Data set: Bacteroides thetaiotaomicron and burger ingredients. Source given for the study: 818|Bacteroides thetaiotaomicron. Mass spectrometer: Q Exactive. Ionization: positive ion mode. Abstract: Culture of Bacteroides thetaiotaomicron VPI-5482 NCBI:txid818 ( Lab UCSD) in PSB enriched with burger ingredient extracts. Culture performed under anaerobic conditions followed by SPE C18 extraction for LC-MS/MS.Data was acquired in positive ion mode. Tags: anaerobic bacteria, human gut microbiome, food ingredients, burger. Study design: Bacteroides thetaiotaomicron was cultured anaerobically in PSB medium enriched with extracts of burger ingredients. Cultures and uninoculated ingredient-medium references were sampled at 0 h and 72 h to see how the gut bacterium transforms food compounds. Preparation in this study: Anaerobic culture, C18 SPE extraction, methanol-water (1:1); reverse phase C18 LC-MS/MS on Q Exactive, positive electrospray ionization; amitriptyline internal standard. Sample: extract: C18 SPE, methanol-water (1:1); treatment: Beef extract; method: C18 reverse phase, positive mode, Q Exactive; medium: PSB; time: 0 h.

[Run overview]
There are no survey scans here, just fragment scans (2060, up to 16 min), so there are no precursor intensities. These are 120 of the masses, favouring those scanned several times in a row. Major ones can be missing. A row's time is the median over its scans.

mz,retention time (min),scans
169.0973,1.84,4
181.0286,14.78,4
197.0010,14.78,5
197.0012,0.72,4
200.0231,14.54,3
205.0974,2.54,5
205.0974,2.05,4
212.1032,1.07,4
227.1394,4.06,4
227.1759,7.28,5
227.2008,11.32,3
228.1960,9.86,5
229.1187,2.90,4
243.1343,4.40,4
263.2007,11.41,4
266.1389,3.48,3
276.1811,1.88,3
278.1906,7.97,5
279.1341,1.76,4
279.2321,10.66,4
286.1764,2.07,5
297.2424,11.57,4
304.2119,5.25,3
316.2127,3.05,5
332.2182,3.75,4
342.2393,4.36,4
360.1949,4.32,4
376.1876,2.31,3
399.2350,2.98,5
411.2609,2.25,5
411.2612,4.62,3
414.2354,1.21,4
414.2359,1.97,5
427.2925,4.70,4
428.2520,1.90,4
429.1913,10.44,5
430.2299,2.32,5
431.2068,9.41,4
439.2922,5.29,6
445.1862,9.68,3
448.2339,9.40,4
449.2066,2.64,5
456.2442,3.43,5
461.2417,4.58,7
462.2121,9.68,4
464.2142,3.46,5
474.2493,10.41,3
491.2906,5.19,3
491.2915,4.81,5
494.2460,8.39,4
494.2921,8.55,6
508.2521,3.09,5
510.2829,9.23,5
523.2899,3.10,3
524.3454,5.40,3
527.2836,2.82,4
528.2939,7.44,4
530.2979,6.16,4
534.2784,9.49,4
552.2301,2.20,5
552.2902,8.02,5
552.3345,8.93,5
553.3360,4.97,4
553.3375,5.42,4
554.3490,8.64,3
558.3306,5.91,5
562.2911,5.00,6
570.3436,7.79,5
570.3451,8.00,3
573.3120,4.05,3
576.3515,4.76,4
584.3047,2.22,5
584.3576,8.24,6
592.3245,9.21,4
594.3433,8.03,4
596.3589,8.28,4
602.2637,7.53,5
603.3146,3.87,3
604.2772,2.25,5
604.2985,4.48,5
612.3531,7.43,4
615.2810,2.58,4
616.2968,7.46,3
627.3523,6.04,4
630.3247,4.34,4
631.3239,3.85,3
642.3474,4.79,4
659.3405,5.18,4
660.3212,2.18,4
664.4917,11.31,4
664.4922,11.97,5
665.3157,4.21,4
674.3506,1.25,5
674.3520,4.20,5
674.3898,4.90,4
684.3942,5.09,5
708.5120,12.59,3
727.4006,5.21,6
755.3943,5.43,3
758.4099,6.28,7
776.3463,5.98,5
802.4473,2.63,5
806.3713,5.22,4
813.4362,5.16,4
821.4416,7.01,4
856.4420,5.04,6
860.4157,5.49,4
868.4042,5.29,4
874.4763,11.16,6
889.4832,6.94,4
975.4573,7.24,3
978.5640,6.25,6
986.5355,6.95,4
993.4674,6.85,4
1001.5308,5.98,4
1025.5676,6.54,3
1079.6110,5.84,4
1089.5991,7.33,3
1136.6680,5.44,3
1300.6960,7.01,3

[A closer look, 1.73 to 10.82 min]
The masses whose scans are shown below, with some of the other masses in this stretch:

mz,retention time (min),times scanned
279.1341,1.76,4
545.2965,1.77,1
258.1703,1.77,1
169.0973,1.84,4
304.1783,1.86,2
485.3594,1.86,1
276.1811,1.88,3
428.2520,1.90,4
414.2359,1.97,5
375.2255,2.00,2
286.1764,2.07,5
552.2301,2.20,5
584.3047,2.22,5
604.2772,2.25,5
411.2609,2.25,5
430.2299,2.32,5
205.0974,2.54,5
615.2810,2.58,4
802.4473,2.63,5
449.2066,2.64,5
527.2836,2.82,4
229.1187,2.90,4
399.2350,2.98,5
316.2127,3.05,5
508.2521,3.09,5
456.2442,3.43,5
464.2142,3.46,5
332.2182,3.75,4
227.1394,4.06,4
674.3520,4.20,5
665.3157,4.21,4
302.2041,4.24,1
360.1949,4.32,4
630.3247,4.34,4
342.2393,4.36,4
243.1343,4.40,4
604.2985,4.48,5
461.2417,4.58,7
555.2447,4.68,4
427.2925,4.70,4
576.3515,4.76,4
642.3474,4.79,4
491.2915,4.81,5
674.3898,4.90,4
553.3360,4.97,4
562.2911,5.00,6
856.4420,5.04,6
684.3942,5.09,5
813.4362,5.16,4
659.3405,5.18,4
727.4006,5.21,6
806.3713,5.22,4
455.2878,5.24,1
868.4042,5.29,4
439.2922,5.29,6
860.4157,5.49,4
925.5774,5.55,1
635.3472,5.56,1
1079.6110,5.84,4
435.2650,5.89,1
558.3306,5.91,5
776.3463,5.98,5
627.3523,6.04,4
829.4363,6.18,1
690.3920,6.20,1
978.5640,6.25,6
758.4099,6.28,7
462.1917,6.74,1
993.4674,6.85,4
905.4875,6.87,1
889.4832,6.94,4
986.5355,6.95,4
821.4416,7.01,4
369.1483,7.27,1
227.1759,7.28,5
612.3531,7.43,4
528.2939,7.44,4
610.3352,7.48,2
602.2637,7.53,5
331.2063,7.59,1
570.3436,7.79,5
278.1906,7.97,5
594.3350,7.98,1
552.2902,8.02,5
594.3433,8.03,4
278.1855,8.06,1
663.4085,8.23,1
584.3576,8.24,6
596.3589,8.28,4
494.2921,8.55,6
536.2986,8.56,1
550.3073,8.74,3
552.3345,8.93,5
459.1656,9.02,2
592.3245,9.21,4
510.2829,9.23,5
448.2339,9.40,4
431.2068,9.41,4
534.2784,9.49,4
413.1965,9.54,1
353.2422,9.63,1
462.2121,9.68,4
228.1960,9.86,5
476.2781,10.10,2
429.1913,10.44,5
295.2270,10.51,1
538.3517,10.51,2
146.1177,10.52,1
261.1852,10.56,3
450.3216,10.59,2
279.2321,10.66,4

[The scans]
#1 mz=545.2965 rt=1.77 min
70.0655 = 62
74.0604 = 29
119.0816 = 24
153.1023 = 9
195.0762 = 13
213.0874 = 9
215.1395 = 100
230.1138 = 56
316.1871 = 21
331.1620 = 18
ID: Ion C23H41N6O9+, likely [M+H]+ of C23H40N6O9; structure open. Confidence 0.97. Class: Polypeptides.
Fragment ions: 331.1620: C13H23N4O6+ | 316.1871: C14H26N3O5+ | 230.1138: C9H16N3O4+ | 215.1395: C10H19N2O3+ | 213.0874: C9H13N2O4+ | 195.0762: C9H11N2O3+ | 153.1023: C8H13N2O+ | 119.0816: C4H11N2O2+ | 74.0604: C3H8NO+ | 70.0655: C4H8N+

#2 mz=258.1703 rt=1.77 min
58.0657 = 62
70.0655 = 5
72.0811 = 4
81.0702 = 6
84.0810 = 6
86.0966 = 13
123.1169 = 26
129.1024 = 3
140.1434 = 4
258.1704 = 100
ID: Ion C13H24NO4+, likely [M+H]+ of C13H23NO4; structure open. Confidence 0.99.
Fragment ions: 258.1704: precursor | 140.1434: C9H18N+ | 123.1169: C9H15+ | 86.0966: C5H12N+ | 84.0810: C5H10N+ | 81.0702: C6H9+ | 72.0811: C4H10N+ | 70.0655: C4H8N+ | 58.0657: C3H8N+
Structure candidates for C13H23NO4 [M+H]+, most likely first: 4-oxo-4-(2,2,6,6-tetramethylpiperidin-4-yl)oxybutanoic acid, CC1(C)CC(OC(=O)CCC(=O)O)CC(C)(C)N1 (49%) | 4-oxo-4-(1,5,6,6-tetramethylpiperidin-2-yl)oxybutanoic acid, CC1CCC(OC(=O)CCC(=O)O)N(C)C1(C)C (4%) | COC(=O)CC(=O)OC1CC(C)(C)NC(C)(C)C1 (4%) | 4-oxo-4-(2,2,3,3-tetramethylpiperidin-1-yl)oxybutanoic acid, CC1(C)CCCN(OC(=O)CCC(=O)O)C1(C)C (4%) | not listed (39%)

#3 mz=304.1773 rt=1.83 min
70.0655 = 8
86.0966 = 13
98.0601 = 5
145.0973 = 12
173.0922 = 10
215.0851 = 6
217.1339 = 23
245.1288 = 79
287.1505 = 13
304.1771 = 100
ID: Best ion formula, uncertain: C15H22N5O2+. Confidence 0.74.
Fragment ions: 304.1771: precursor | 287.1505: C15H19N4O2+ loss of NH3 | 245.1288: C14H17N2O2+ loss of CH5N3 | 217.1339: C13H17N2O+ loss of C2H5N3O | 145.0973: C6H13N2O2+ | 98.0601: C5H8NO+ | 86.0966: C5H12N+ | 70.0655: C4H8N+
Structure candidates for C15H21N5O2 [M+H]+, most likely first: N=C(N)NCCCC1NC(=O)C(Cc2ccccc2)NC1=O (17%) | not listed (83%)

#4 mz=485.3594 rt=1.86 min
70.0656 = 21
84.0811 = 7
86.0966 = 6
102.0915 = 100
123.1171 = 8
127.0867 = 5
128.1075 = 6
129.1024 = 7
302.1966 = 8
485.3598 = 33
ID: [M+H]+ of C26H48N2O6; best candidate, uncertain: CC1(C)CC(OC(=O)CCC(=O)OC2CC(C)(C)N(CCO)C(C)(C)C2)CC(C)(C)N1CCO. Confidence 0.70.
Fragment ions: 485.3598: precursor | 302.1966: C15H28NO5+ | 129.1024: C6H13N2O+ | 128.1075: C7H14NO+ | 127.0867: C6H11N2O+ | 123.1171: C9H15+ | 102.0915: C5H12NO+ | 86.0966: C5H12N+ | 84.0811: C5H10N+ | 70.0656: C4H8N+
Structure candidates for C26H48N2O6 [M+H]+, most likely first: CC1(C)CC(OC(=O)CCC(=O)OC2CC(C)(C)N(CCO)C(C)(C)C2)CC(C)(C)N1CCO (70%) | CCON1C(C)(C)CC(OC(=O)CCC(=O)OC2CC(C)(C)N(OCC)C(C)(C)C2)CC1(C)C (4%) | not listed (26%)

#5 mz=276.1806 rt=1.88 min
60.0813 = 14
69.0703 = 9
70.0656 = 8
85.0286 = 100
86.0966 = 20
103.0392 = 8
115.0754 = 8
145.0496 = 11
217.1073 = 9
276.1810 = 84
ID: acylcarnitine; CAR 6:0;O; C13H25NO5; [M+H]+. Only the carbons, unsaturation and extra oxygens of the chain are known.
Fragment ions: 276.1810: precursor | 217.1073: C10H17O5+ loss of C3H9N | 145.0496: C6H9O4+ | 115.0754: C6H11O2+ | 103.0392: C4H7O3+ | 86.0966: C5H12N+ | 85.0286: C4H5O2+ | 70.0656: C4H8N+ | 69.0703: C5H9+ | 60.0813: C3H10N+

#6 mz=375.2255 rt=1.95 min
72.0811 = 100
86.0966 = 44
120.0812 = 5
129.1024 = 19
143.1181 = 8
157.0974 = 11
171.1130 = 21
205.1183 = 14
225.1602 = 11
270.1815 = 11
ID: Ion formula C16H31N4O6+; adduct and structure open. Confidence 0.90.
Fragment ions: 270.1815: C13H24N3O3+ | 225.1602: C12H21N2O2+ | 205.1183: C8H17N2O4+ | 171.1130: C8H15N2O2+ | 157.0974: C7H13N2O2+ | 143.1181: C7H15N2O+ | 129.1024: C6H13N2O+ | 120.0812: C8H10N+ | 86.0966: C5H12N+ | 72.0811: C4H10N+

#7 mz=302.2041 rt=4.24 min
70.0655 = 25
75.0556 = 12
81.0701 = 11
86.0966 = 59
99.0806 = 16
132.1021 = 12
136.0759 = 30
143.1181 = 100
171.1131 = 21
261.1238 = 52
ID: Small ions: 132.1021 C6H14NO2+, 99.0806 C6H11O+, 86.0966 C5H12N+, 81.0701 C6H9+, 75.0556 C2H7N2O+, 70.0655 C4H8N+. Often a marker: 86.0966 (leucine or isoleucine immonium), 70.0655 (proline immonium); isomers are possible.

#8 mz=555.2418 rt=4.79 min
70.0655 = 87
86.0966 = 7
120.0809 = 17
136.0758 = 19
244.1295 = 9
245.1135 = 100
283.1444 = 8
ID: Small ions: 136.0758 C8H10NO+, 120.0809 C8H10N+, 86.0966 C5H12N+, 70.0655 C4H8N+. Often a marker: 136.0758 (tyrosine immonium), 120.0809 (phenylalanine immonium), 70.0655 (proline immonium); isomers are possible.

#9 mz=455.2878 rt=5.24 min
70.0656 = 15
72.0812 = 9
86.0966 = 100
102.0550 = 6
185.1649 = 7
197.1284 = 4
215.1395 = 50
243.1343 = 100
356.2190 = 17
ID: Ion C22H39N4O6+, likely [M+H]+ of C22H38N4O6; structure open. Confidence 0.81. Class: Carboxylic acids and derivatives.
Fragment ions: 356.2190: C17H30N3O5+ loss of C5H9NO | 243.1343: C11H19N2O4+ | 215.1395: C10H19N2O3+ | 197.1284: C10H17N2O2+ | 185.1649: C10H21N2O+ | 102.0550: C4H8NO2+ | 86.0966: C5H12N+ | 72.0812: C4H10N+ | 70.0656: C4H8N+
Structure candidates for C22H38N4O6 [M+H]+, most likely first: CCC(C)C1NC(=O)C(CCC(=O)O)NC(=O)C(C(C)CC)NC(=O)C(C(C)C)NC1=O (in silico) (5%) | CCC(C)C1NC(=O)C(CCC(=O)O)NC(=O)C(C(C)C)NC(=O)C(C(C)CC)NC1=O (in silico) (3%) | CCC(C)C1NC(=O)C(CCC(=O)O)NC(=O)C(CC(C)C)NC(=O)C(C(C)C)NC1=O (in silico) (3%) | not listed (89%)

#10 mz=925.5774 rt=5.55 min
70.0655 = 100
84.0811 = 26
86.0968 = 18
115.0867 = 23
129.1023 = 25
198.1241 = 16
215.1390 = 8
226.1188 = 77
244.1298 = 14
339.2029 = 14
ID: Small ions: 129.1023 C6H13N2O+, 115.0867 C5H11N2O+, 86.0968 C5H12N+, 84.0811 C5H10N+, 70.0655 C4H8N+. Often a marker: 86.0968 (leucine or isoleucine immonium), 84.0811 (lysine or pipecolate immonium), 70.0655 (proline immonium); isomers are possible.

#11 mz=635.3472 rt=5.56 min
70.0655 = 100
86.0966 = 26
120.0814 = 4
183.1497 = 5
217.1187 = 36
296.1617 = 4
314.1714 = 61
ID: Small ions: 86.0966 C5H12N+, 70.0655 C4H8N+. Often a marker: 86.0966 (leucine or isoleucine immonium), 70.0655 (proline immonium); isomers are possible.

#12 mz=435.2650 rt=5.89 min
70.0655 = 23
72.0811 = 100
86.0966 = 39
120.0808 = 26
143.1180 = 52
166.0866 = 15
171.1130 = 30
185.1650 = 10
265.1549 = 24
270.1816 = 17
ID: Tentative formulas, best first: C27H35N2O3+, score 0.74. Top candidate: [M+H]+ of C27H34N2O3. Assuming C27H35N2O3+: assigned product ions: 265.1549 C14H21N2O3+, 185.1650 C10H21N2O+, 171.1130 C8H15N2O2+, 166.0866 C9H12NO2+, 143.1180 C7H15N2O+, 120.0808 C8H10N+, 86.0966 C5H12N+, 72.0811 C4H10N+, 70.0655 C4H8N+.

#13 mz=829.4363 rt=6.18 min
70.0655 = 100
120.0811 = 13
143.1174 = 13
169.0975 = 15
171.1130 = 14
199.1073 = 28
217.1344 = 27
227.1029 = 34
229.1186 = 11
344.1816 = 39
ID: Small ions: 171.1130 C8H15N2O2+, 169.0975 C8H13N2O2+, 120.0811 C8H10N+, 70.0655 C4H8N+. Often a marker: 70.0655 (proline immonium); isomers are possible.

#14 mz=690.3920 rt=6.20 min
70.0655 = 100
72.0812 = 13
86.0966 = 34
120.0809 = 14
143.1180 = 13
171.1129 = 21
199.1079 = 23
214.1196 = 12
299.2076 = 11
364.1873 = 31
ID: Small ions: 171.1129 C8H15N2O2+, 143.1180 C7H15N2O+, 120.0809 C8H10N+, 86.0966 C5H12N+, 72.0812 C4H10N+, 70.0655 C4H8N+. Often a marker: 86.0966 (leucine or isoleucine immonium), 70.0655 (proline immonium); isomers are possible. Tentative formulas, best first: C31H56N5O12+, score 0.11.

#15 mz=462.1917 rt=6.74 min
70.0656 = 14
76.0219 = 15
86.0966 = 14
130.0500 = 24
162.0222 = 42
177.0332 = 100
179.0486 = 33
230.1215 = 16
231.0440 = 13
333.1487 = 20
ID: Ion C19H32N3O8S+, likely [M+H]+ of C19H31N3O8S; structure open. Confidence 0.87. Class: Carboxylic acids and derivatives.
Fragment ions: 333.1487: C14H25N2O5S+ | 230.1215: C11H20NO2S+ | 162.0222: C5H8NO3S+ | 130.0500: C5H8NO3+ | 86.0966: C5H12N+ | 76.0219: C2H6NS+ | 70.0656: C4H8N+

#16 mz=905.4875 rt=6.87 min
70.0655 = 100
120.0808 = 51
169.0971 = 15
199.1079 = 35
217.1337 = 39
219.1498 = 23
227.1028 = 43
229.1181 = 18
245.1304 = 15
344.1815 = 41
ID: Small ions: 120.0808 C8H10N+, 70.0655 C4H8N+. Often a marker: 120.0808 (phenylalanine immonium), 70.0655 (proline immonium); isomers are possible.

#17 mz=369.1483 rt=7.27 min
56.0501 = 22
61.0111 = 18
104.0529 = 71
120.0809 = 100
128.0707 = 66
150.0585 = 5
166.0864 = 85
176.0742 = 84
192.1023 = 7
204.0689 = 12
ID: Ion C17H25N2O5S+, likely [M+H]+ of C17H24N2O5S; structure open. Confidence 0.99. Class: Carboxylic acids and derivatives.
Fragment ions: 204.0689: C8H14NO3S+ | 192.1023: C11H14NO2+ | 176.0742: C7H14NO2S+ | 166.0864: C9H12NO2+ | 150.0585: C5H12NO2S+ | 128.0707: C6H10NO2+ | 120.0809: C8H10N+ | 104.0529: C4H10NS+ | 61.0111: C2H5S+ | 56.0501: C3H6N+
Structure candidates for C17H24N2O5S [M+H]+, most likely first: CSCCC(NC(=O)C(C)O)C(=O)NC(Cc1ccccc1)C(=O)O (in silico) (21%) | not listed (79%)

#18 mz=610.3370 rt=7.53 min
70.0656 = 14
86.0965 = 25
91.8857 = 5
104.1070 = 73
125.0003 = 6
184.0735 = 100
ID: Ion C28H53NO11P+, likely [M+H]+ of C28H52NO11P; structure open. Confidence 0.92.
Fragment ions: 184.0735: C5H15NO4P+ | 125.0003: C2H6O4P+ | 104.1070: C5H14NO+ | 86.0965: C5H12N+ | 70.0656: C4H8N+
Structure candidates for C28H52NO11P [M+H]+, most likely first: CCCCCC(O)C=CC1OC(O)CC(O)C1CC=CCCCC(=O)OC(CO)COP(=O)([O-])OCC[N+](C)(C)C (in silico) (20%) | not listed (80%)

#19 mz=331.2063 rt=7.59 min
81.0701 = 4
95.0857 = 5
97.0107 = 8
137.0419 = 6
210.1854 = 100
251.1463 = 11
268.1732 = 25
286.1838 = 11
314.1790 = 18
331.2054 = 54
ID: Ion formula C16H31N2O3S+; adduct and structure open. Confidence 0.96. Class: Carboxylic acids and derivatives.
Fragment ions: 331.2054: precursor | 314.1790: C16H28NO3S+ loss of NH3 | 286.1838: C15H28NO2S+ loss of CH3NO | 268.1732: C15H26NOS+ loss of CH5NO2 | 251.1463: C15H23OS+ | 210.1854: C13H24NO+ | 137.0419: C8H9S+ | 97.0107: C5H5S+ | 95.0857: C7H11+ | 81.0701: C6H9+

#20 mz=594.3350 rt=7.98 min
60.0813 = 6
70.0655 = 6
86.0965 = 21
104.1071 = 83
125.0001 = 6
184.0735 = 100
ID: Small ions: 104.1071 C5H14NO+, 86.0965 C5H12N+, 70.0655 C4H8N+, 60.0813 C3H10N+. Often a marker: 104.1071 (choline); isomers are possible.

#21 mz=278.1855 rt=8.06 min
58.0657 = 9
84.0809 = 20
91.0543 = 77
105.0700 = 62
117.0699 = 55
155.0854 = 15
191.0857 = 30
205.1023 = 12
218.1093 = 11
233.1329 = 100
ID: Small ions: 117.0699 C9H9+, 105.0700 C8H9+, 91.0543 C7H7+, 84.0809 C5H10N+, 58.0657 C3H8N+. Often a marker: 91.0543 (benzyl or tropylium), 84.0809 (lysine or pipecolate immonium); isomers are possible.

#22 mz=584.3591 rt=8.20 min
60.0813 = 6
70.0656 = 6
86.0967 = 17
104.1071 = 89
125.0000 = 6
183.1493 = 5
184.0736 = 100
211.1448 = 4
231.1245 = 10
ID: Small ions: 104.1071 C5H14NO+, 86.0967 C5H12N+, 70.0656 C4H8N+, 60.0813 C3H10N+. Often a marker: 104.1071 (choline); isomers are possible.

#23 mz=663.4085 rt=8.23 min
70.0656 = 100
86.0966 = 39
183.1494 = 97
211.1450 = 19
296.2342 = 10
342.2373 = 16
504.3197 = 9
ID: Small ions: 86.0966 C5H12N+, 70.0656 C4H8N+. Often a marker: 86.0966 (leucine or isoleucine immonium), 70.0656 (proline immonium); isomers are possible.

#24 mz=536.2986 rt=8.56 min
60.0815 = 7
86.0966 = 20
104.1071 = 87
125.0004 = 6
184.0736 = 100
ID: Tentative formulas, best first: C25H47NO9P+, score 0.76; C30H43NNaO6+, score 0.17. Top candidate: [M+H]+ of C25H46NO9P. Assuming C25H47NO9P+: fragments: 184.0736 C5H15NO4P+, 125.0004 C2H6O4P+, 104.1071 C5H14NO+, 86.0966 C5H12N+, 60.0815 C3H10N+.

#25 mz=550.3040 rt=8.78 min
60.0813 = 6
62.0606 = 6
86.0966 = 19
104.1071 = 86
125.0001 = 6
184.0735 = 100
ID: Small ions: 104.1071 C5H14NO+, 86.0966 C5H12N+, 62.0606 C2H8NO+, 60.0813 C3H10N+. Often a marker: 104.1071 (choline); isomers are possible.

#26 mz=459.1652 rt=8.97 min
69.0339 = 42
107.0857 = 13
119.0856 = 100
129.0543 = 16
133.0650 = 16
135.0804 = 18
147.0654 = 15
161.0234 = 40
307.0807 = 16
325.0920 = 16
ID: Best ion formula, uncertain: C24H27O9+. Confidence 0.59.
Fragment ions: 325.0920: C15H17O8+ | 307.0807: C15H15O7+ | 161.0234: C9H5O3+ | 147.0654: C6H11O4+ | 135.0804: C9H11O+ | 133.0650: C9H9O+ | 129.0543: C6H9O3+ | 119.0856: C9H11+ | 107.0857: C8H11+ | 69.0339: C4H5O+

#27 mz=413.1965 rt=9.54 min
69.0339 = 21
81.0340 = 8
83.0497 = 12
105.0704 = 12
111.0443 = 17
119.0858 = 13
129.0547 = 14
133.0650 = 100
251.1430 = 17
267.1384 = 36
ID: Mass differences fit C6H10O4 to 267.1384, C6H10O5 to 251.1430. Tentative formulas, best first: C24H29O6+, score 0.87. Assuming C24H29O6+: assigned product ions: 267.1384 C18H19O2+, 251.1430 C18H19O+, 133.0650 C9H9O+, 129.0547 C6H9O3+, 119.0858 C9H11+, 111.0443 C6H7O2+, 105.0704 C8H9+, 83.0497 C5H7O+, 81.0340 C5H5O+, 69.0339 C4H5O+.

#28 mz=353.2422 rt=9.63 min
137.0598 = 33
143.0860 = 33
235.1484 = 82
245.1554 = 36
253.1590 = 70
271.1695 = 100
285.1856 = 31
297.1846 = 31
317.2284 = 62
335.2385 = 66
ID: Small ions: 143.0860 C11H11+.

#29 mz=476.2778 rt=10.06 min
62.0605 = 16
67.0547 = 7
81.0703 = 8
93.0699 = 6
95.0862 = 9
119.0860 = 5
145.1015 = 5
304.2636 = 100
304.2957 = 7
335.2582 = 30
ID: Tentatively the lipid LPE 18:3 (C23H42NO7P, [M+H]+). The call may need more than this one scan. Confidence 0.54.
Fragment ions: 335.2582: C21H35O3+ | 304.2636: C20H34NO+ | 145.1015: C11H13+ | 119.0860: C9H11+ | 95.0862: C7H11+ | 93.0699: C7H9+ | 81.0703: C6H9+ | 67.0547: C5H7+ | 62.0605: C2H8NO+

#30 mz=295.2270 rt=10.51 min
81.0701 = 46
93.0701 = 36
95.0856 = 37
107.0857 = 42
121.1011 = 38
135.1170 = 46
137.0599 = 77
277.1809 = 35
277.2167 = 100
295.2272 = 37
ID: Ion formula C18H31O3+; adduct and structure open. Confidence 1.00.
Fragment ions: 295.2272: precursor | 277.2167: C18H29O2+ loss of H2O | 137.0599: C8H9O2+ | 135.1170: C10H15+ | 121.1011: C9H13+ | 107.0857: C8H11+ | 95.0856: C7H11+ | 93.0701: C7H9+ | 81.0701: C6H9+

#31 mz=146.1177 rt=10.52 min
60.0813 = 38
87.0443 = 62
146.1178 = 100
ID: Ion formula C7H16NO2+; adduct and structure open. Confidence 1.00.
Fragment ions: 146.1178: precursor | 87.0443: C4H7O2+ loss of C3H9N | 60.0813: C3H10N+ loss of C4H6O2
Structure candidates for C7H16NO2 [M]+, most likely first: Deoxycarnitine, C[N+](C)(C)CCCC(=O)O (21%) | Acetylcholine, CC(=O)OCC[N+](C)(C)C (21%) | not listed (58%)

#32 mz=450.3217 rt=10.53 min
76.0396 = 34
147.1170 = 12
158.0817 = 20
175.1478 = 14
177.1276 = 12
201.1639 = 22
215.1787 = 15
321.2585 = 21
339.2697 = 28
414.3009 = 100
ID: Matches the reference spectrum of Glycoursodeoxycholic acid. Formula C26H43NO5, ion [M+H]+, structure C12C(O)CC3CC(O)CCC3(C)C1CCC1(C)C(C(C)CCC(=O)NCC(=O)O)CCC21. Class: Lipids and lipid-like molecules / Steroids and steroid derivatives.
Fragment ions: 414.3009: C26H40NO3+ loss of 2 H2O | 339.2697: C24H35O+ | 321.2585: C24H33+ | 215.1787: C16H23+ | 201.1639: C15H21+ | 177.1276: C12H17O+ | 175.1478: C13H19+ | 158.0817: C7H12NO3+ | 147.1170: C11H15+ | 76.0396: C2H6NO2+

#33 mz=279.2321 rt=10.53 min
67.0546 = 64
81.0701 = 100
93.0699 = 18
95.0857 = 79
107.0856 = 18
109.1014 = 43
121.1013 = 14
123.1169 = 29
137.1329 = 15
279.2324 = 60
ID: Ion formula C18H31O2+; adduct and structure open. Confidence 1.00. Class: Fatty Acyls.
Fragment ions: 279.2324: precursor | 137.1329: C10H17+ | 123.1169: C9H15+ | 121.1013: C9H13+ | 109.1014: C8H13+ | 107.0856: C8H11+ | 95.0857: C7H11+ | 93.0699: C7H9+ | 81.0701: C6H9+ | 67.0546: C5H7+

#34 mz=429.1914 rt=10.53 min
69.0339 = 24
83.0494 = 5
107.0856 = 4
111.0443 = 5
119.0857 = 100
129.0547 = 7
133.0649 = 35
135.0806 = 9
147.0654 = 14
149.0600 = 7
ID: Ion formula C24H29O7+; adduct and structure open. Confidence 0.94.
Fragment ions: 149.0600: C9H9O2+ | 147.0654: C6H11O4+ | 135.0806: C9H11O+ | 133.0649: C9H9O+ | 129.0547: C6H9O3+ | 119.0857: C9H11+ | 111.0443: C6H7O2+ | 107.0856: C8H11+ | 83.0494: C5H7O+ | 69.0339: C4H5O+

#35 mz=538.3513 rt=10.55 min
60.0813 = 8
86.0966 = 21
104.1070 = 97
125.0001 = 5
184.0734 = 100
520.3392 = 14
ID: Lipid LPC 18:1;O (C26H52NO8P, [M+H]+); chains and positions are not fixed. Confidence 0.91.
Fragment ions: 520.3392: C26H51NO7P+ loss of H2O | 184.0734: C5H15NO4P+ | 125.0001: C2H6O4P+ | 104.1070: C5H14NO+ | 86.0966: C5H12N+ | 60.0813: C3H10N+

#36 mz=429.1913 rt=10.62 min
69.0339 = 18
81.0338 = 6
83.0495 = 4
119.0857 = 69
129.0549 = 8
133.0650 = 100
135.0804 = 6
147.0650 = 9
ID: Ion formula C24H29O7+; adduct and structure open. Confidence 0.94.
Fragment ions: 147.0650: C6H11O4+ | 135.0804: C9H11O+ | 133.0650: C9H9O+ | 129.0549: C6H9O3+ | 119.0857: C9H11+ | 83.0495: C5H7O+ | 81.0338: C5H5O+ | 69.0339: C4H5O+

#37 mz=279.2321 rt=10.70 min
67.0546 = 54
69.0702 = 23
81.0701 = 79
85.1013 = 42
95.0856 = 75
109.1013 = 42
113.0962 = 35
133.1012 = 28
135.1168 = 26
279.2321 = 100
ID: Ion formula C18H31O2+; adduct and structure open. Confidence 1.00. Class: Fatty Acyls.
Fragment ions: 279.2321: precursor | 135.1168: C10H15+ | 133.1012: C10H13+ | 113.0962: C7H13O+ | 109.1013: C8H13+ | 95.0856: C7H11+ | 85.1013: C6H13+ | 81.0701: C6H9+ | 69.0702: C5H9+ | 67.0546: C5H7+

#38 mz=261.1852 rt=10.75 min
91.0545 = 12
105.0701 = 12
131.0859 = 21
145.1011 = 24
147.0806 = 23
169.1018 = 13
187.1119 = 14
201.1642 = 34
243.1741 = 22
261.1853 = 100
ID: Precursor ion composition C17H25O2+; no structure assigned.
Fragment ions: 261.1853: precursor | 243.1741: C17H23O+ loss of H2O | 201.1642: C15H21+ loss of C2H4O2 | 187.1119: C13H15O+ loss of C4H10O | 147.0806: C10H11O+ | 145.1011: C11H13+ | 131.0859: C10H11+ | 105.0701: C8H9+ | 91.0545: C7H7+

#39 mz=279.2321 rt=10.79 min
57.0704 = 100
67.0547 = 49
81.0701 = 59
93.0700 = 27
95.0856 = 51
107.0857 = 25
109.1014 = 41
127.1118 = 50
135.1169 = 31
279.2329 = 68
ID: Ion formula C18H31O2+; adduct and structure open. Confidence 1.00.
Fragment ions: 279.2329: precursor | 135.1169: C10H15+ | 127.1118: C8H15O+ | 109.1014: C8H13+ | 107.0857: C8H11+ | 95.0856: C7H11+ | 93.0700: C7H9+ | 81.0701: C6H9+ | 67.0547: C5H7+ | 57.0704: C4H9+

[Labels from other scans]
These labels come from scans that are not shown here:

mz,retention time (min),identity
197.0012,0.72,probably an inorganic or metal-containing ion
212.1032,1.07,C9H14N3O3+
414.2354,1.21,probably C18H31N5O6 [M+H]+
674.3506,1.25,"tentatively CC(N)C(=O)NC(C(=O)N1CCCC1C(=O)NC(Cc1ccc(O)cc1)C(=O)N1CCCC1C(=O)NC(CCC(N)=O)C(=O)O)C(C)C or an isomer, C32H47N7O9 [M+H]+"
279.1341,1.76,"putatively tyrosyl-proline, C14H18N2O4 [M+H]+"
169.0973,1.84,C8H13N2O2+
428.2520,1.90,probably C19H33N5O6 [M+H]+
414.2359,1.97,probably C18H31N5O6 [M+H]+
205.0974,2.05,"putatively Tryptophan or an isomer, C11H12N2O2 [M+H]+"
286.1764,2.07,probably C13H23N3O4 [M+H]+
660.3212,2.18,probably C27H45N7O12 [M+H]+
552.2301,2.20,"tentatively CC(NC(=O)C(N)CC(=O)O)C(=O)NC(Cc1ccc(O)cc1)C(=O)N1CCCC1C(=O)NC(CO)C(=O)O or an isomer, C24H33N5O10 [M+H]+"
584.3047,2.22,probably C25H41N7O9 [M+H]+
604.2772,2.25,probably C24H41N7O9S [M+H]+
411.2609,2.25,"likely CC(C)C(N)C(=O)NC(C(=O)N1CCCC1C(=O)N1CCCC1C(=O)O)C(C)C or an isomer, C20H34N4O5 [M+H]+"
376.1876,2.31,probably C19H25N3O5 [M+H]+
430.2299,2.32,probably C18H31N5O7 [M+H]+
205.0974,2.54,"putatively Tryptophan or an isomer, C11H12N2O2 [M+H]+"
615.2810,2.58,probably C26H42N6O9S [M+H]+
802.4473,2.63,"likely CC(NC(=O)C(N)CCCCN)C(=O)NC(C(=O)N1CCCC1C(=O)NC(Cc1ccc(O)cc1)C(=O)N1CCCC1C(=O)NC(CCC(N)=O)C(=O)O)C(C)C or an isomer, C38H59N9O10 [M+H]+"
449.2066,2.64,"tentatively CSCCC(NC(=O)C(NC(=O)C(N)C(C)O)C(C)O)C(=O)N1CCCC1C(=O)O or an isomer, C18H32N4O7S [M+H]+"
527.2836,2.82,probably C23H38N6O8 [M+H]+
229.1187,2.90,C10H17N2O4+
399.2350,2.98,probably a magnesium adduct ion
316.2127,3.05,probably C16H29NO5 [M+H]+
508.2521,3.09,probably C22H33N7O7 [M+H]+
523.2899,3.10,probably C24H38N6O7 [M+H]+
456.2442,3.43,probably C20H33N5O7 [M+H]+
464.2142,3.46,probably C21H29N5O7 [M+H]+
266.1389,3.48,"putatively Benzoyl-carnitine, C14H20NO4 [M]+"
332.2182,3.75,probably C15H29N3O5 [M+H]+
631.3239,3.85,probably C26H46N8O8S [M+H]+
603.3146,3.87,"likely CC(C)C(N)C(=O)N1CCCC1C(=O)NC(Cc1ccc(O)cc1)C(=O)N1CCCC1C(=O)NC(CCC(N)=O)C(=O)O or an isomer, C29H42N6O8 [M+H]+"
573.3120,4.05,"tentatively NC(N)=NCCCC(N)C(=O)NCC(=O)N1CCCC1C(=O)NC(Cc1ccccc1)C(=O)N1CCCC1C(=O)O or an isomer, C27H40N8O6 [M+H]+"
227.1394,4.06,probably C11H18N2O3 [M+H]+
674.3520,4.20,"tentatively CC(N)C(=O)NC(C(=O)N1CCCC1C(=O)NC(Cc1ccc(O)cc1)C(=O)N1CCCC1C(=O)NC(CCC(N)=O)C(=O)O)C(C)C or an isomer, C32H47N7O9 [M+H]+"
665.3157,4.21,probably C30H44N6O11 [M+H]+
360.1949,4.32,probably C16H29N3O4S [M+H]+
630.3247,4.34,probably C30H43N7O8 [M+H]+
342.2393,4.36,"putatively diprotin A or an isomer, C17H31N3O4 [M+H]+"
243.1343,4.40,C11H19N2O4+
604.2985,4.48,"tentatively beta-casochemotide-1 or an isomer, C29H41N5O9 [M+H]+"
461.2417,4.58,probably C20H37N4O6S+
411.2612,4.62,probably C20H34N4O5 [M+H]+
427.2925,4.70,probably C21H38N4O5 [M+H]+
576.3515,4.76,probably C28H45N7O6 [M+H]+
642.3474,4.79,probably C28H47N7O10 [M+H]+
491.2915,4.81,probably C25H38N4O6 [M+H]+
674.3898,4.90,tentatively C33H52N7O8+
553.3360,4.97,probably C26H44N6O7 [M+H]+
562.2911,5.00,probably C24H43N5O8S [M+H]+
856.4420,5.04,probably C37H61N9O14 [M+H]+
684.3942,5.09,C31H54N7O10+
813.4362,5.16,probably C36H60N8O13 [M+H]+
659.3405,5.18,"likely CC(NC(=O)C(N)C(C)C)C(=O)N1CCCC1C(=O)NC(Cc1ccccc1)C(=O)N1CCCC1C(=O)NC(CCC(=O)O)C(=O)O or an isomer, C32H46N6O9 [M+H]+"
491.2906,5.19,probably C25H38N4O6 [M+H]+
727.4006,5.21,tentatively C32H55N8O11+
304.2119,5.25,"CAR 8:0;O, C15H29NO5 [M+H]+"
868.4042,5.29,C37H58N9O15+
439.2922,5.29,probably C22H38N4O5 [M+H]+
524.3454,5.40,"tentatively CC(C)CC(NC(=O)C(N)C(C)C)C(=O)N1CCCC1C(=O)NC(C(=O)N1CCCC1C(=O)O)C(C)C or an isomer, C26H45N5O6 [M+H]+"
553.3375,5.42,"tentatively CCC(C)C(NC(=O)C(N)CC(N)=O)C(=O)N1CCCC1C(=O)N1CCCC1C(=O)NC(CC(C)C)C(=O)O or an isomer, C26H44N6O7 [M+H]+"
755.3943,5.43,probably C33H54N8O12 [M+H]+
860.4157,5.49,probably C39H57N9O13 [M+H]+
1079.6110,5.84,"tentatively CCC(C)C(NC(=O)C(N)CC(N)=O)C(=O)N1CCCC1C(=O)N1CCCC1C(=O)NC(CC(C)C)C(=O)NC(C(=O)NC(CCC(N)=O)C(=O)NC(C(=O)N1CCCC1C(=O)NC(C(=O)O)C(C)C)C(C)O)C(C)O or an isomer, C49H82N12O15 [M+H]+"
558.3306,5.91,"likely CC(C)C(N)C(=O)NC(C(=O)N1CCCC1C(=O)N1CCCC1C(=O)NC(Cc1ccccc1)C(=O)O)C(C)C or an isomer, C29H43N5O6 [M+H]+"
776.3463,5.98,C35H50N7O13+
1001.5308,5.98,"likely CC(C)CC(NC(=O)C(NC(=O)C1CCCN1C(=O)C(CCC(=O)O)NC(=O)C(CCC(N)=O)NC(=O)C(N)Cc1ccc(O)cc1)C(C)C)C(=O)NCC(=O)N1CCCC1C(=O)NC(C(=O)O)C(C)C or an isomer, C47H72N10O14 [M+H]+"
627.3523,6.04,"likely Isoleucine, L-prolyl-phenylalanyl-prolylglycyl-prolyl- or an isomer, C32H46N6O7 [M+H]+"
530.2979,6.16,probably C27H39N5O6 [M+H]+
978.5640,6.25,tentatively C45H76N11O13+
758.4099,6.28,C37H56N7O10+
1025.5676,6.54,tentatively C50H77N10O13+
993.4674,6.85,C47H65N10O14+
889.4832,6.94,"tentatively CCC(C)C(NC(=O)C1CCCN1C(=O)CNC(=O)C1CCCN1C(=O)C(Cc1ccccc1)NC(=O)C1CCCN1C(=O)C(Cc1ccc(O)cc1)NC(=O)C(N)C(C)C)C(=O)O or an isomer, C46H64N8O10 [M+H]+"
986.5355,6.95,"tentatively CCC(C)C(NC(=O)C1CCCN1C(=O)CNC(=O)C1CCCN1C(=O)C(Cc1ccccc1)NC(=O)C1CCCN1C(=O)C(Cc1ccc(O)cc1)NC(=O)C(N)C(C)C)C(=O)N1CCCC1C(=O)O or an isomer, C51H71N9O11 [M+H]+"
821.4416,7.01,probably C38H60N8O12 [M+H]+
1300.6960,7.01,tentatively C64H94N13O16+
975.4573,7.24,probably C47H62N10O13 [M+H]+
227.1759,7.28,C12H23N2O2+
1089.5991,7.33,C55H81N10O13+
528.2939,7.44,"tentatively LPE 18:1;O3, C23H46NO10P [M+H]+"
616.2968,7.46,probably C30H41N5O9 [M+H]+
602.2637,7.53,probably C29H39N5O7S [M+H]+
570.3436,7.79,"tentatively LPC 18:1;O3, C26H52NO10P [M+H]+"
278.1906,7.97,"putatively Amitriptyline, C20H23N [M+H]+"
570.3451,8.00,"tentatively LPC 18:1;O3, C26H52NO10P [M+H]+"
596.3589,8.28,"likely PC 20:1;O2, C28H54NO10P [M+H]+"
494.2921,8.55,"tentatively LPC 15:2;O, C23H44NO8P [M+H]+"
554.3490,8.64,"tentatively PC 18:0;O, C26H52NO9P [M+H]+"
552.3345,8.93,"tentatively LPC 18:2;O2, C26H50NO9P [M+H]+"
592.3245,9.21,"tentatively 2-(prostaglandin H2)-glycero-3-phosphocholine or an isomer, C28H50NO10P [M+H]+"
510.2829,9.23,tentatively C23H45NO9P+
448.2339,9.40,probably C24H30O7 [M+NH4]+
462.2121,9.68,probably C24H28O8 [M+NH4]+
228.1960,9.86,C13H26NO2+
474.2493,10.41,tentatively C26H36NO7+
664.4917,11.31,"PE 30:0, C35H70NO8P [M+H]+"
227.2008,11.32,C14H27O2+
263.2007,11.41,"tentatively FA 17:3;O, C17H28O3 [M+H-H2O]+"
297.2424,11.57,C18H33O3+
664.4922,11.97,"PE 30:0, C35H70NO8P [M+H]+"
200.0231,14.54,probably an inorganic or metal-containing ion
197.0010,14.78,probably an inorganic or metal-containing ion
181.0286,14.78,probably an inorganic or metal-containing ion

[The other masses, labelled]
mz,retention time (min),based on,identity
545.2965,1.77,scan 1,probably C23H40N6O9 [M+H]+
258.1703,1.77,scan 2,probably C13H23NO4 [M+H]+
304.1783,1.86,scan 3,tentatively C15H22N5O2+
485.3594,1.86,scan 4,"tentatively CC1(C)CC(OC(=O)CCC(=O)OC2CC(C)(C)N(CCO)C(C)(C)C2)CC(C)(C)N1CCO, C26H48N2O6 [M+H]+, usually a lab contaminant"
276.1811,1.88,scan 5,"CAR 6:0;O, C13H25NO5 [M+H]+"
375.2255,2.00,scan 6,C16H31N4O6+
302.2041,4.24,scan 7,unassigned
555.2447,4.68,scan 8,unassigned
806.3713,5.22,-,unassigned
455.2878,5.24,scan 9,probably C22H38N4O6 [M+H]+
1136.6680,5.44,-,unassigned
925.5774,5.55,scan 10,unassigned
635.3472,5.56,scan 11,unassigned
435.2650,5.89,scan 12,unassigned
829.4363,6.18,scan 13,unassigned
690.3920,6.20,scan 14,unassigned
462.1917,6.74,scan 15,probably C19H31N3O8S [M+H]+
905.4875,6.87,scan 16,unassigned
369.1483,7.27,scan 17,probably C17H24N2O5S [M+H]+
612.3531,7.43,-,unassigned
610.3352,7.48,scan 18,probably C28H52NO11P [M+H]+
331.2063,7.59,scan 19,C16H31N2O3S+
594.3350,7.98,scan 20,unassigned
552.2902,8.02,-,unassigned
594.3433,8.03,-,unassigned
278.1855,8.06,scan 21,unassigned
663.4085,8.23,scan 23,unassigned
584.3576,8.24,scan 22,unassigned
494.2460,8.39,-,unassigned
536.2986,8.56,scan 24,unassigned
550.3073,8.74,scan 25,unassigned
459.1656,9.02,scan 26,tentatively C24H27O9+
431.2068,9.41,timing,probably [M+H]+ of the molecule that gives 448.2339 (C24H30O7)
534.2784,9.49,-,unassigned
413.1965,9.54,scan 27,unassigned
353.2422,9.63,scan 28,unassigned
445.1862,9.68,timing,probably [M+H]+ of the molecule that gives 462.2121 (C24H28O8)
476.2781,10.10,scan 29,"tentatively LPE 18:3, C23H42NO7P [M+H]+"
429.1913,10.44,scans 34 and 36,C24H29O7+
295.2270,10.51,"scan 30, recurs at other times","C18H31O3+ (perhaps background, or a peak's tail)"
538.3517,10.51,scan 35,"LPC 18:1;O, C26H52NO8P [M+H]+"
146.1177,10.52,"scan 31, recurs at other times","C7H16NO2+ (perhaps background, or a peak's tail)"
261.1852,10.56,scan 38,C17H25O2+
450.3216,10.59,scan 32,"putatively Glycoursodeoxycholic acid, C26H43NO5 [M+H]+"
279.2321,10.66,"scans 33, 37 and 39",C18H31O2+
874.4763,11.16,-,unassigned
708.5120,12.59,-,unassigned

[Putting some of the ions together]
- At 9.40 min, 2 masses probably come from one molecule, C24H30O7: 448.2339 [M+NH4]+ and 431.2068 [M+H]+.
- At 9.68 min, 2 masses probably come from one molecule, C24H28O8: 462.2121 [M+NH4]+ and 445.1862 [M+H]+.